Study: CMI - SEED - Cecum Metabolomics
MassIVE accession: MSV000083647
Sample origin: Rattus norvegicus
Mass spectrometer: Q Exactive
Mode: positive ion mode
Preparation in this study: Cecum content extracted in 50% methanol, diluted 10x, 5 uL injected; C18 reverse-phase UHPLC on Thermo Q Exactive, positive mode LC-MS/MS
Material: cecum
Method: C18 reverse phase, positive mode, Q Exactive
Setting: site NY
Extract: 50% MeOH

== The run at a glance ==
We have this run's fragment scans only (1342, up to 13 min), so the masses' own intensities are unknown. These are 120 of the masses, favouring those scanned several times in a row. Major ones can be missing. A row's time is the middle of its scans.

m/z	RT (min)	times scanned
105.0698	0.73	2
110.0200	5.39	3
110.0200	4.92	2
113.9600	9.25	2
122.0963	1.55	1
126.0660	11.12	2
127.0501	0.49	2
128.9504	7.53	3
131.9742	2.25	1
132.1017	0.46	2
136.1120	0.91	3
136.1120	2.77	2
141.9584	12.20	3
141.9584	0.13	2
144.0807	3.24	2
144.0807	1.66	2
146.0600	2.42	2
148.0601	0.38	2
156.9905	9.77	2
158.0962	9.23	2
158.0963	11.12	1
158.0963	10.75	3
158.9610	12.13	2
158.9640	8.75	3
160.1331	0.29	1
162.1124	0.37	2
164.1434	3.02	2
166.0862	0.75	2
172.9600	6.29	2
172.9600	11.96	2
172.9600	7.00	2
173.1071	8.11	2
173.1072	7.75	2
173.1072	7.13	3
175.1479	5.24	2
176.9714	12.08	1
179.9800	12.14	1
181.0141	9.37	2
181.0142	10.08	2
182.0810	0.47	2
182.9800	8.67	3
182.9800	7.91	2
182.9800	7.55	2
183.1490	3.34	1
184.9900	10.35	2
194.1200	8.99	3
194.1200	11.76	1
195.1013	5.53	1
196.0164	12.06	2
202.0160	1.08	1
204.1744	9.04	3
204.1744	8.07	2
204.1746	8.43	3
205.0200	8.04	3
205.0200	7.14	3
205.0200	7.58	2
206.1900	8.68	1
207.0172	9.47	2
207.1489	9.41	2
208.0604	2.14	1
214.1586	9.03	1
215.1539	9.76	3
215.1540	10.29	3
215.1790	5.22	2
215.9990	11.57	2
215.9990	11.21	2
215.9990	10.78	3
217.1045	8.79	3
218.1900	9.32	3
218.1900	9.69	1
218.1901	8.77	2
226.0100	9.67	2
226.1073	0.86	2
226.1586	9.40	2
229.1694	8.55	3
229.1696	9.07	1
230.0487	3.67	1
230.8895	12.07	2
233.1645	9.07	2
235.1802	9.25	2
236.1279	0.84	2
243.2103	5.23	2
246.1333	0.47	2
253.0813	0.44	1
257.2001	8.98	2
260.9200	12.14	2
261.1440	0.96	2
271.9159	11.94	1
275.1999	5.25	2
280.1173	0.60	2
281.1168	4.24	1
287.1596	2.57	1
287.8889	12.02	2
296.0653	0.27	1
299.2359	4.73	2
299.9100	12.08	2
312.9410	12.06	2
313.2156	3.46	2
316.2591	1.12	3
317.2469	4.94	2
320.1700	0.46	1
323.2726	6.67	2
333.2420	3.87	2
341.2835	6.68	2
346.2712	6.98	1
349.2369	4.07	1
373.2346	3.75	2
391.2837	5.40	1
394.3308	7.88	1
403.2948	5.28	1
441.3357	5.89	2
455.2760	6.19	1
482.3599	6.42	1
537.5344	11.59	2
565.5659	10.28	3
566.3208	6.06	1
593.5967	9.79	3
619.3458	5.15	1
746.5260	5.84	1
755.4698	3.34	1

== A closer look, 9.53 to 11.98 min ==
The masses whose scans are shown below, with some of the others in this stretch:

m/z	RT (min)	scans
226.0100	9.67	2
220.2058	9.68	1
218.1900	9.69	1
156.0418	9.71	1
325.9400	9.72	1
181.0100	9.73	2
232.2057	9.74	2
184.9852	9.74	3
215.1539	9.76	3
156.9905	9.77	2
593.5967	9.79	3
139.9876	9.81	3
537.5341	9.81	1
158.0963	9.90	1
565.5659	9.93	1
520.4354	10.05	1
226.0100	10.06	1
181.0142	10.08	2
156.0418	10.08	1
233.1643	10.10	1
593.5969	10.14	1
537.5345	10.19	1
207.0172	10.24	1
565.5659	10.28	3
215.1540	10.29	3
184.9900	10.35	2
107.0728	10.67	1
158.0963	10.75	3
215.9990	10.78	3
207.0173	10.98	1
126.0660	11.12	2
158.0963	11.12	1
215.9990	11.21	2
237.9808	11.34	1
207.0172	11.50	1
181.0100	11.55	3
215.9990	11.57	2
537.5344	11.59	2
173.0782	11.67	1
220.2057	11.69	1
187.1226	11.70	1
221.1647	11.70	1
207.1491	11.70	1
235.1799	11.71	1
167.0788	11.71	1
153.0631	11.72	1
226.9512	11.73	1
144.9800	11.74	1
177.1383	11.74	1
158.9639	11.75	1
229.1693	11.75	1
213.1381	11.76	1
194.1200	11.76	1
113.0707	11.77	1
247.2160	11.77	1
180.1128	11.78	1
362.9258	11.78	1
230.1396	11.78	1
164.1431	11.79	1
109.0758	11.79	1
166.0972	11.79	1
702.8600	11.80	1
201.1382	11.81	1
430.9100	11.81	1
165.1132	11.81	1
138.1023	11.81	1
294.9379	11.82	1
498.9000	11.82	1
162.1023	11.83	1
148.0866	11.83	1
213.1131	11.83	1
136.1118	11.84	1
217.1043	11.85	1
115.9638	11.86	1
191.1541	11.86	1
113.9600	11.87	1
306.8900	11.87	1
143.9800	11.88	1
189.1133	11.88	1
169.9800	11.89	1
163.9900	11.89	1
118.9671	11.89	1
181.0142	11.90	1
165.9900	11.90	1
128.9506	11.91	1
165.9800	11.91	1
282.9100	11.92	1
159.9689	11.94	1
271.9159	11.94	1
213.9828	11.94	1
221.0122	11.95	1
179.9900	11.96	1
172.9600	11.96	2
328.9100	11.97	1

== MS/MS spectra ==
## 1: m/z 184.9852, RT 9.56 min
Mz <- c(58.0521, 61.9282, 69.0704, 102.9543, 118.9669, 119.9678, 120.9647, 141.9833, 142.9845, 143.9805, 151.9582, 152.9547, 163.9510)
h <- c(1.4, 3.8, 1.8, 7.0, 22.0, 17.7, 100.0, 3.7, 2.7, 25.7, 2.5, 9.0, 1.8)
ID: Reads as inorganic or metal-containing ion.

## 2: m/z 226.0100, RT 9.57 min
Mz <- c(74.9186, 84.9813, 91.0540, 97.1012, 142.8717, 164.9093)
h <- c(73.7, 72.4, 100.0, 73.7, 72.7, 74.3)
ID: Reads as inorganic or metal-containing ion.

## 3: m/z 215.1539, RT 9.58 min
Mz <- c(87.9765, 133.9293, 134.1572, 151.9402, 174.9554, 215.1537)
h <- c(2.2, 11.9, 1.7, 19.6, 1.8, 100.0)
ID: Reads as inorganic or metal-containing ion.

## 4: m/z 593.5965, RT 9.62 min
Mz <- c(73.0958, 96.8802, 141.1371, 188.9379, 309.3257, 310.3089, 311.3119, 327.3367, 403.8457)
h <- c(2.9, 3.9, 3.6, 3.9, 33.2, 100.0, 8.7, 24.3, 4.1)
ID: Composition C38H77N2O2+; not identified further.

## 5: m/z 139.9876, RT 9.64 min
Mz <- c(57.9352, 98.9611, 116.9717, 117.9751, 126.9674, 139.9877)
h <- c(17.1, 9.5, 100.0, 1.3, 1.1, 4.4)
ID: Reads as inorganic or metal-containing ion.

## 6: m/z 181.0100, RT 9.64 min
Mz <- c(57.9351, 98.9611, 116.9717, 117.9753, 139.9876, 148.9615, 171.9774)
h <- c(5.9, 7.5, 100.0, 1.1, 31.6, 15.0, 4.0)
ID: Reads as inorganic or metal-containing ion.

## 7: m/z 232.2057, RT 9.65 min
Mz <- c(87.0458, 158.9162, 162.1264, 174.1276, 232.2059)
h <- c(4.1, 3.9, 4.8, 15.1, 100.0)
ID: C16H26N+; most likely C16H25N as [M+H]+. No structure assigned.
Annotated peaks:
- 232.2059 precursor
- 174.1276 C12H16N+ (loss of C4H10)

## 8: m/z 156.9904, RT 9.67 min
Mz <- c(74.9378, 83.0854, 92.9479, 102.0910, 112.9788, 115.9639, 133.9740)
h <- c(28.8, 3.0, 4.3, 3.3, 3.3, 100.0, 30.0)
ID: Reads as inorganic or metal-containing ion.

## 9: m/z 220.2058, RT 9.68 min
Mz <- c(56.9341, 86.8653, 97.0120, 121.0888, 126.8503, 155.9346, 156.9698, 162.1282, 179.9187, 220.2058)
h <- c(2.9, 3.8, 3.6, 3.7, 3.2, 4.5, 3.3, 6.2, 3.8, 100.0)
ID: Tentative composition C15H26N+.

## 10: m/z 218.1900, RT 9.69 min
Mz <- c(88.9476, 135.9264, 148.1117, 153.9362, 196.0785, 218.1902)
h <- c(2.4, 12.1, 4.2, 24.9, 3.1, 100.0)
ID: Tentative composition C15H24N+. This scan alone may not settle the call.

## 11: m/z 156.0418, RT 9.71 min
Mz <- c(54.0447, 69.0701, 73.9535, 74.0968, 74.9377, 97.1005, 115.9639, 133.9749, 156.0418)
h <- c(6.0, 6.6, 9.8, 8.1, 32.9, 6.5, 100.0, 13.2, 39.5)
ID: Reads as inorganic or metal-containing ion. This scan alone may not settle the call.

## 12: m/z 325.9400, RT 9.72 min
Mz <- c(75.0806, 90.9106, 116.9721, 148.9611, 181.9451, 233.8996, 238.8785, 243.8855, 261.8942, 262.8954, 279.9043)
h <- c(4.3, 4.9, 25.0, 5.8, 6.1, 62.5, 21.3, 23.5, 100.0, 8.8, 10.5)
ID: Reads as inorganic or metal-containing ion.

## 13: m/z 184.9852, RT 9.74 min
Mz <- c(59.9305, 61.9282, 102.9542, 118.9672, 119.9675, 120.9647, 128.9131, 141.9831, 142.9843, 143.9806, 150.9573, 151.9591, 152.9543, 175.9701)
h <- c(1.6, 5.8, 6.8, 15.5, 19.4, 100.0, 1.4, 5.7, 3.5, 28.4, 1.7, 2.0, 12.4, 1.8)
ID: Reads as inorganic or metal-containing ion.

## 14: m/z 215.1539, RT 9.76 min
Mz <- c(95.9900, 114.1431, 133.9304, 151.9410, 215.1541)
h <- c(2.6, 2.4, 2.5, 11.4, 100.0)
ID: Reads as inorganic or metal-containing ion. This scan alone may not settle the call.

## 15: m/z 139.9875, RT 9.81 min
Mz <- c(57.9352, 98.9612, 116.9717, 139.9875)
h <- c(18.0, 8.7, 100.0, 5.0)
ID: Reads as inorganic or metal-containing ion.

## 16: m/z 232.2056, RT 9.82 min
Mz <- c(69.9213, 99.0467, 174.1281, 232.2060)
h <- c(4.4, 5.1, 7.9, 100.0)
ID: C16H26N+; most likely C16H25N as [M+H]+. No structure assigned.

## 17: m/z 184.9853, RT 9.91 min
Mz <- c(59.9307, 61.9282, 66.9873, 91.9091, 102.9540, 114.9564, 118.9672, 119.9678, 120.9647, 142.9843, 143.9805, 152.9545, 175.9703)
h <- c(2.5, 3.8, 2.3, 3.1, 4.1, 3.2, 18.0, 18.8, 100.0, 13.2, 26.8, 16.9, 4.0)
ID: Reads as inorganic or metal-containing ion.

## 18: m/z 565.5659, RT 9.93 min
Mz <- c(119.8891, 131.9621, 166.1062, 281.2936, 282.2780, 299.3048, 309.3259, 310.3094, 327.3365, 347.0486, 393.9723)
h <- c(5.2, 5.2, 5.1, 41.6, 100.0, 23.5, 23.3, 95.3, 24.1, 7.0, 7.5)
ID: Likely N-[2-(hexadecanoylamino)ethyl]octadecanamide, CCCCCCCCCCCCCCCCCC(=O)NCCNC(=O)CCCCCCCCCCCCCCC or a close isomer (C36H72N2O2, [M+H]+). Likely class: Fatty Acyls.
Annotated peaks:
- 327.3365 C20H43N2O+
- 310.3094 C20H40NO+
- 309.3259 C20H41N2+
- 299.3048 C18H39N2O+
- 282.2780 C18H36NO+

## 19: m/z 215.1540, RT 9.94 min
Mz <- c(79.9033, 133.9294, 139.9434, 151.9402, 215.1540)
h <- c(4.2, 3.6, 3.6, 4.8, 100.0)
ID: Tentative composition C14H19N2+.

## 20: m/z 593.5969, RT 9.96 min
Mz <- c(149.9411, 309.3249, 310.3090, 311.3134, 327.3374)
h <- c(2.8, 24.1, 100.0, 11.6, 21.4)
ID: Likely CCCCCCCCCCCCCCCCCC(=O)NCCNC(=O)CCCCCCCCCCCCCCCCC or a close isomer (C38H76N2O2, [M+H]+). Likely class: Fatty Acyls.
Annotated peaks:
- 327.3374 C20H43N2O+
- 310.3090 C20H40NO+

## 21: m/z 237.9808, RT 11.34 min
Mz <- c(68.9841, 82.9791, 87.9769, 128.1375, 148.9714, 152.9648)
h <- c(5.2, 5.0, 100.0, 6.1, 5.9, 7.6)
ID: Reads as inorganic or metal-containing ion.

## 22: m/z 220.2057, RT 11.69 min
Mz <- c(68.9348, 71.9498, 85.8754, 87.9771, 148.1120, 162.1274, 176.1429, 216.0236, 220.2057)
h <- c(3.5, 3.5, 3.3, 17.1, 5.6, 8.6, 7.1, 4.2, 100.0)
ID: Tentative composition C15H26N+.

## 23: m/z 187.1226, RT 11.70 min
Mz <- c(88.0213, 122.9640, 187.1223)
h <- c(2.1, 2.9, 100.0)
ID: Tentative composition C12H15N2+. This scan alone may not settle the call.

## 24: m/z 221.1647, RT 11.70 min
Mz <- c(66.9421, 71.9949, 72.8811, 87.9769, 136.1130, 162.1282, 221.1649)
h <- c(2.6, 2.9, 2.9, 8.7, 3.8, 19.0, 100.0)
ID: Composition C13H21N2O+; not identified further. This scan alone may not settle the call.

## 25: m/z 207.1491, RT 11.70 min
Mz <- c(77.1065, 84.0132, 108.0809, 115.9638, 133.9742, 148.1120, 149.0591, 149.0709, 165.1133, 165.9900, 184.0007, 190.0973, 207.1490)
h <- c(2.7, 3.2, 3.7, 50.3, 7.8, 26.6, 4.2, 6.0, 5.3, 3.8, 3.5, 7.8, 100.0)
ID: Tentative composition C12H19N2O+. This scan alone may not settle the call.

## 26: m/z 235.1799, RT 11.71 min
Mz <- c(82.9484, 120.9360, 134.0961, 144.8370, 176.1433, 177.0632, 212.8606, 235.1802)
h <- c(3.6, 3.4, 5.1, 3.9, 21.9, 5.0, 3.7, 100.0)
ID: C14H23N2O+; most likely C14H22N2O as [M+H]+. No structure assigned.
Possible structures for C14H22N2O [M+H]+ (probability):
- 3-(2-methyl-6-propan-2-ylanilino)butanamide, Cc1cccc(C(C)C)c1NC(C)CC(N)=O (0.11)
- something else (0.89)
Annotated peaks:
- 235.1802 precursor
- 176.1433 C12H18N+ (loss of C2H5NO)
- 134.0961 C9H12N+

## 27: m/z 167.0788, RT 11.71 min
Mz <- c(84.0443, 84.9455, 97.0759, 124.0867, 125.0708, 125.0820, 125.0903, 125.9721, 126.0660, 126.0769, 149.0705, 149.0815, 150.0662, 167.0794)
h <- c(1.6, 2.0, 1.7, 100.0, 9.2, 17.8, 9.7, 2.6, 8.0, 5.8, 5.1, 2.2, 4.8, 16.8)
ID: Small ions: 126.0660 C5H8N3O+, 125.0820 C5H9N4+, 125.0708 C6H9N2O+. No formula scored well. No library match.

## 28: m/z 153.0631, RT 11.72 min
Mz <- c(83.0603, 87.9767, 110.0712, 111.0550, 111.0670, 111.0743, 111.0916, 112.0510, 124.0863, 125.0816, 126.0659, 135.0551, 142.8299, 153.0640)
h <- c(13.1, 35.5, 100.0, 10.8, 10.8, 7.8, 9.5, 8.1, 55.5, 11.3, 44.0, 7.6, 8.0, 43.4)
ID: Small ions: 111.0550 C5H7N2O+, 83.0603 C4H7N2+. No formula scored well. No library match.

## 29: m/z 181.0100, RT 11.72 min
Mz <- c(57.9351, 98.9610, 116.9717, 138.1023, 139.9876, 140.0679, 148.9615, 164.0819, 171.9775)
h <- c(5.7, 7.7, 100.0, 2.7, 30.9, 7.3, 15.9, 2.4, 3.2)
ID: Reads as inorganic or metal-containing ion.

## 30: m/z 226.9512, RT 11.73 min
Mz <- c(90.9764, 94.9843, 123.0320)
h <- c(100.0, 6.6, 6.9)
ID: Reads as salt cluster ion. This scan alone may not settle the call.

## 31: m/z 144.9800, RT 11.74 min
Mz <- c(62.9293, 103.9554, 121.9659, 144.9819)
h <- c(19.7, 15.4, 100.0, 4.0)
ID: Reads as inorganic or metal-containing ion. This scan alone may not settle the call.

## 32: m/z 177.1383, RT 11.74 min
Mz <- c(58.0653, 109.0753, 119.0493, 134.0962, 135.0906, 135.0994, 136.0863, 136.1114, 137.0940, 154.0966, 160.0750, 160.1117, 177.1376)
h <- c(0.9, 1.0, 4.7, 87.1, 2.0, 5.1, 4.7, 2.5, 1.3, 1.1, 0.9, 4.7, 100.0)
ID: C11H17N2+; most likely C11H16N2 as [M+H]+. No structure assigned.
Possible structures for C11H16N2 [M+H]+ (probability):
- 1-(3-Methylphenyl)piperazine, Cc1cccc(N2CCNCC2)c1 (0.20)
- 1-(4-methylphenyl)piperazine, Cc1ccc(N2CCNCC2)cc1 (0.05)
- Ortho-Methylphenylpiperazine, Cc1ccccc1N1CCNCC1 (0.03)
- 1-methyl-3-phenylpiperazine, CN1CCNC(c2ccccc2)C1 (0.03)
- something else (0.69)
Annotated peaks:
- 177.1376 precursor
- 160.1117 C11H14N+ (loss of NH3)
- 134.0962 C9H12N+ (loss of C2H5N)

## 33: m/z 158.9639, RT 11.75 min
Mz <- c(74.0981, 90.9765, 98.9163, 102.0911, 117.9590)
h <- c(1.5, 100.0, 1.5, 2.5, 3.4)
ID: Reads as salt cluster ion.

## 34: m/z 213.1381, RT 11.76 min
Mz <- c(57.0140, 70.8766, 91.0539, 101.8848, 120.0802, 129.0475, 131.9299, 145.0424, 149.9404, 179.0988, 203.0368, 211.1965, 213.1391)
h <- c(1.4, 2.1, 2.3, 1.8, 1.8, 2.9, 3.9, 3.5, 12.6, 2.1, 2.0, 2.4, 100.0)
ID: Reads as inorganic or metal-containing ion. This scan alone may not settle the call.

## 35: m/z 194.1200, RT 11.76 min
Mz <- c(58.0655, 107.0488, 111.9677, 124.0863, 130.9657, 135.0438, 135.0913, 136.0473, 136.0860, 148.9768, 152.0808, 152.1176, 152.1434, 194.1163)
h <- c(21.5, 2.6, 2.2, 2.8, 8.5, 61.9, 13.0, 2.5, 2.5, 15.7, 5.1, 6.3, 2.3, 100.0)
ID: Small ions: 58.0655 C3H8N+. No formula scored well. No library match.

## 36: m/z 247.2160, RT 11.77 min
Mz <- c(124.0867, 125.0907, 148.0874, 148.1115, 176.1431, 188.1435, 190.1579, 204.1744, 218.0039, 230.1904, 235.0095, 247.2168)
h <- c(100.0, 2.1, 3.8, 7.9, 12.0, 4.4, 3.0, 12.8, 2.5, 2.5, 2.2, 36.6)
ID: Small ions: 148.1115 C10H14N+. No formula scored well. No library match.

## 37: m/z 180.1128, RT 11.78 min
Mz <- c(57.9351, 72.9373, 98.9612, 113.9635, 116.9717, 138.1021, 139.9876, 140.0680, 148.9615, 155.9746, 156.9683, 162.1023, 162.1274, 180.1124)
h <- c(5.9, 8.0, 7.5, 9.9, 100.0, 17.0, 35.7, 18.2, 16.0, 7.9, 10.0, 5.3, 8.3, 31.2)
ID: Tentative composition C9H14N3O+. This scan alone may not settle the call. Much of the strong signal is not assigned to this ion.

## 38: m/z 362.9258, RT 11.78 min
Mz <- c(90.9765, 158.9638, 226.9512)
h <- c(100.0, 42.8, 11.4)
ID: Reads as salt cluster ion.

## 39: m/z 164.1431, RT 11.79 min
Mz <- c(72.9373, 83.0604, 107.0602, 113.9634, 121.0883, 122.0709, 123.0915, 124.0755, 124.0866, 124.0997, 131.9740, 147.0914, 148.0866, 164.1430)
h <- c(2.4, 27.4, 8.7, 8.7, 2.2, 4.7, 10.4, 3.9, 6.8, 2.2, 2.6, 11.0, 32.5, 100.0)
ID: Tentative composition C11H18N+.

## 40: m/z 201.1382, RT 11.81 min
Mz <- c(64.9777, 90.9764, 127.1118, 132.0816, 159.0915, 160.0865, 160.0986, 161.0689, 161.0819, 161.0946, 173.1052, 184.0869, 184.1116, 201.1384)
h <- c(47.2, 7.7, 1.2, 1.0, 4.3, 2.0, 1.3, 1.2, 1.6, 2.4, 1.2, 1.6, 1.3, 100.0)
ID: Tentative composition C13H17N2+. This scan alone may not settle the call.

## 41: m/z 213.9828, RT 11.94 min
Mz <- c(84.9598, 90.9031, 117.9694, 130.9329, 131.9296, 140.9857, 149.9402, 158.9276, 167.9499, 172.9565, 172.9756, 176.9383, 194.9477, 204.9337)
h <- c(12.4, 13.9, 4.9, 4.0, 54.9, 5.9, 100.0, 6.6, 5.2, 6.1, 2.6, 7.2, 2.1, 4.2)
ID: Reads as inorganic or metal-containing ion.

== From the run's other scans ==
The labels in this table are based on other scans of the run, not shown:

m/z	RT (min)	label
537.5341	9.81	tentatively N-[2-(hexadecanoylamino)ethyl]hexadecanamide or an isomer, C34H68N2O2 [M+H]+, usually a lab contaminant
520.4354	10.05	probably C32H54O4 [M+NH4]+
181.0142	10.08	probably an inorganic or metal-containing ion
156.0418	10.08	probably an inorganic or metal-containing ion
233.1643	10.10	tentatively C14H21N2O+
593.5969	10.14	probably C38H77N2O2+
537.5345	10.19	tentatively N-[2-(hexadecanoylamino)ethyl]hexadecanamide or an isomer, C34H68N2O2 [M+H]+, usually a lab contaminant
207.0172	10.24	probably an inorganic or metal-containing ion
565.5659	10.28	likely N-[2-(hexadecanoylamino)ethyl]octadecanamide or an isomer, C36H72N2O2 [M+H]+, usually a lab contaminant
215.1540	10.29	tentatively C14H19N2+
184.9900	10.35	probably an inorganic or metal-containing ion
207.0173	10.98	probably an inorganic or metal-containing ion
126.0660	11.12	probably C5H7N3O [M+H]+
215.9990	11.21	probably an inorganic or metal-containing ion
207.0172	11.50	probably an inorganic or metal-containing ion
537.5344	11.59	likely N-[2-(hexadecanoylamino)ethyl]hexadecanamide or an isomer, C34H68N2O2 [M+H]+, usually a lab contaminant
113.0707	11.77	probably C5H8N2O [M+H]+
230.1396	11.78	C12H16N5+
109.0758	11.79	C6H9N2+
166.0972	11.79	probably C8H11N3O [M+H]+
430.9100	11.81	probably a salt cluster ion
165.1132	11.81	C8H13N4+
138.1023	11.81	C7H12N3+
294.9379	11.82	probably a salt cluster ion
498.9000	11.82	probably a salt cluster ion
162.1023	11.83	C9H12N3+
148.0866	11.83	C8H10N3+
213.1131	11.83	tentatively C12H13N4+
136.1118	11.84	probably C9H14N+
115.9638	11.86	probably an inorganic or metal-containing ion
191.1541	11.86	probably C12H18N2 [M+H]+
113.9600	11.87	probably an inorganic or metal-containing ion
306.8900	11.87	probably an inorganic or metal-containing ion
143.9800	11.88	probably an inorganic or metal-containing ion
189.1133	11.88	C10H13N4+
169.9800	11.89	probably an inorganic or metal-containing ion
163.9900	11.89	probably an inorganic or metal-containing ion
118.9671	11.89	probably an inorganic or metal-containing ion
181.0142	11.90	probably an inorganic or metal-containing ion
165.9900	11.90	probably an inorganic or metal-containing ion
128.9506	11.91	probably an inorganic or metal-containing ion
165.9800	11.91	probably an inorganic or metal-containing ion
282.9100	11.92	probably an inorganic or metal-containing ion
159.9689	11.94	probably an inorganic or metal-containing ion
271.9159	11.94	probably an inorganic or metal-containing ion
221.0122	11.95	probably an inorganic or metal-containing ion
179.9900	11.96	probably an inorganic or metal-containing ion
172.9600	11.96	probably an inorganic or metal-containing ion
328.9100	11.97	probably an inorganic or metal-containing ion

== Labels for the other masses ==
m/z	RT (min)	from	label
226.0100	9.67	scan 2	probably an inorganic or metal-containing ion
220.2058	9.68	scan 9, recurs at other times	tentatively C15H26N+ (perhaps background, or a peak's tail)
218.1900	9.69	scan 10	tentatively C15H24N+
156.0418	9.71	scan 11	probably an inorganic or metal-containing ion
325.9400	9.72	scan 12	probably an inorganic or metal-containing ion
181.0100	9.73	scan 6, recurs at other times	probably an inorganic or metal-containing ion (perhaps background, or a peak's tail)
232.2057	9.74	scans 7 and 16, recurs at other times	probably C16H25N [M+H]+ (perhaps background, or a peak's tail)
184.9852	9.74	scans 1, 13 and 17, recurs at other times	probably an inorganic or metal-containing ion (perhaps background, or a peak's tail)
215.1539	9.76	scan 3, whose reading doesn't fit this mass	not assigned
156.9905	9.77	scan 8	probably an inorganic or metal-containing ion
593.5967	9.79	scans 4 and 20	likely CCCCCCCCCCCCCCCCCC(=O)NCCNC(=O)CCCCCCCCCCCCCCCCC or an isomer, C38H76N2O2 [M+H]+, usually a lab contaminant
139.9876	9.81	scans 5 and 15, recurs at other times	probably an inorganic or metal-containing ion (perhaps background, or a peak's tail)
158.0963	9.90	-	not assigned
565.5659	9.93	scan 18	likely N-[2-(hexadecanoylamino)ethyl]octadecanamide or an isomer, C36H72N2O2 [M+H]+, usually a lab contaminant
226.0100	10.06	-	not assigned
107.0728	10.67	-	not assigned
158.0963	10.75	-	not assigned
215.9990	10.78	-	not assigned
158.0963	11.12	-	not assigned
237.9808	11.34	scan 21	probably an inorganic or metal-containing ion
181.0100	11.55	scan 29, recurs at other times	probably an inorganic or metal-containing ion (perhaps background, or a peak's tail)
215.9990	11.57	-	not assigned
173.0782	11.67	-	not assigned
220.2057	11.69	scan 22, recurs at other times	tentatively C15H26N+ (perhaps background, or a peak's tail)
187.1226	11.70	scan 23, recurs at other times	tentatively C12H15N2+ (perhaps background, or a peak's tail)
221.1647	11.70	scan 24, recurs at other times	probably C13H21N2O+ (perhaps background, or a peak's tail)
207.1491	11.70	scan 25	tentatively C12H19N2O+
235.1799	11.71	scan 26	probably C14H22N2O [M+H]+
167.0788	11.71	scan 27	not assigned
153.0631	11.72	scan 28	not assigned
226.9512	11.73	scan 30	probably a salt cluster ion
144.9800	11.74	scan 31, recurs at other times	probably an inorganic or metal-containing ion (perhaps background, or a peak's tail)
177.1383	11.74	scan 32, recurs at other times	probably C11H16N2 [M+H]+ (perhaps background, or a peak's tail)
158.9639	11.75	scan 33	probably a salt cluster ion
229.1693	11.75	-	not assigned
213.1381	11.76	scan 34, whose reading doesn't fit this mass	not assigned
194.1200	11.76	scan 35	not assigned
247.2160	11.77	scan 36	not assigned
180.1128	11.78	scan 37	tentatively C9H14N3O+ (the spectrum may be mixed)
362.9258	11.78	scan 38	probably a salt cluster ion
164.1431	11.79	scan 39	tentatively C11H18N+
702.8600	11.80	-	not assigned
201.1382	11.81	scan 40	tentatively C13H17N2+
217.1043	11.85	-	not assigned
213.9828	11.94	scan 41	probably an inorganic or metal-containing ion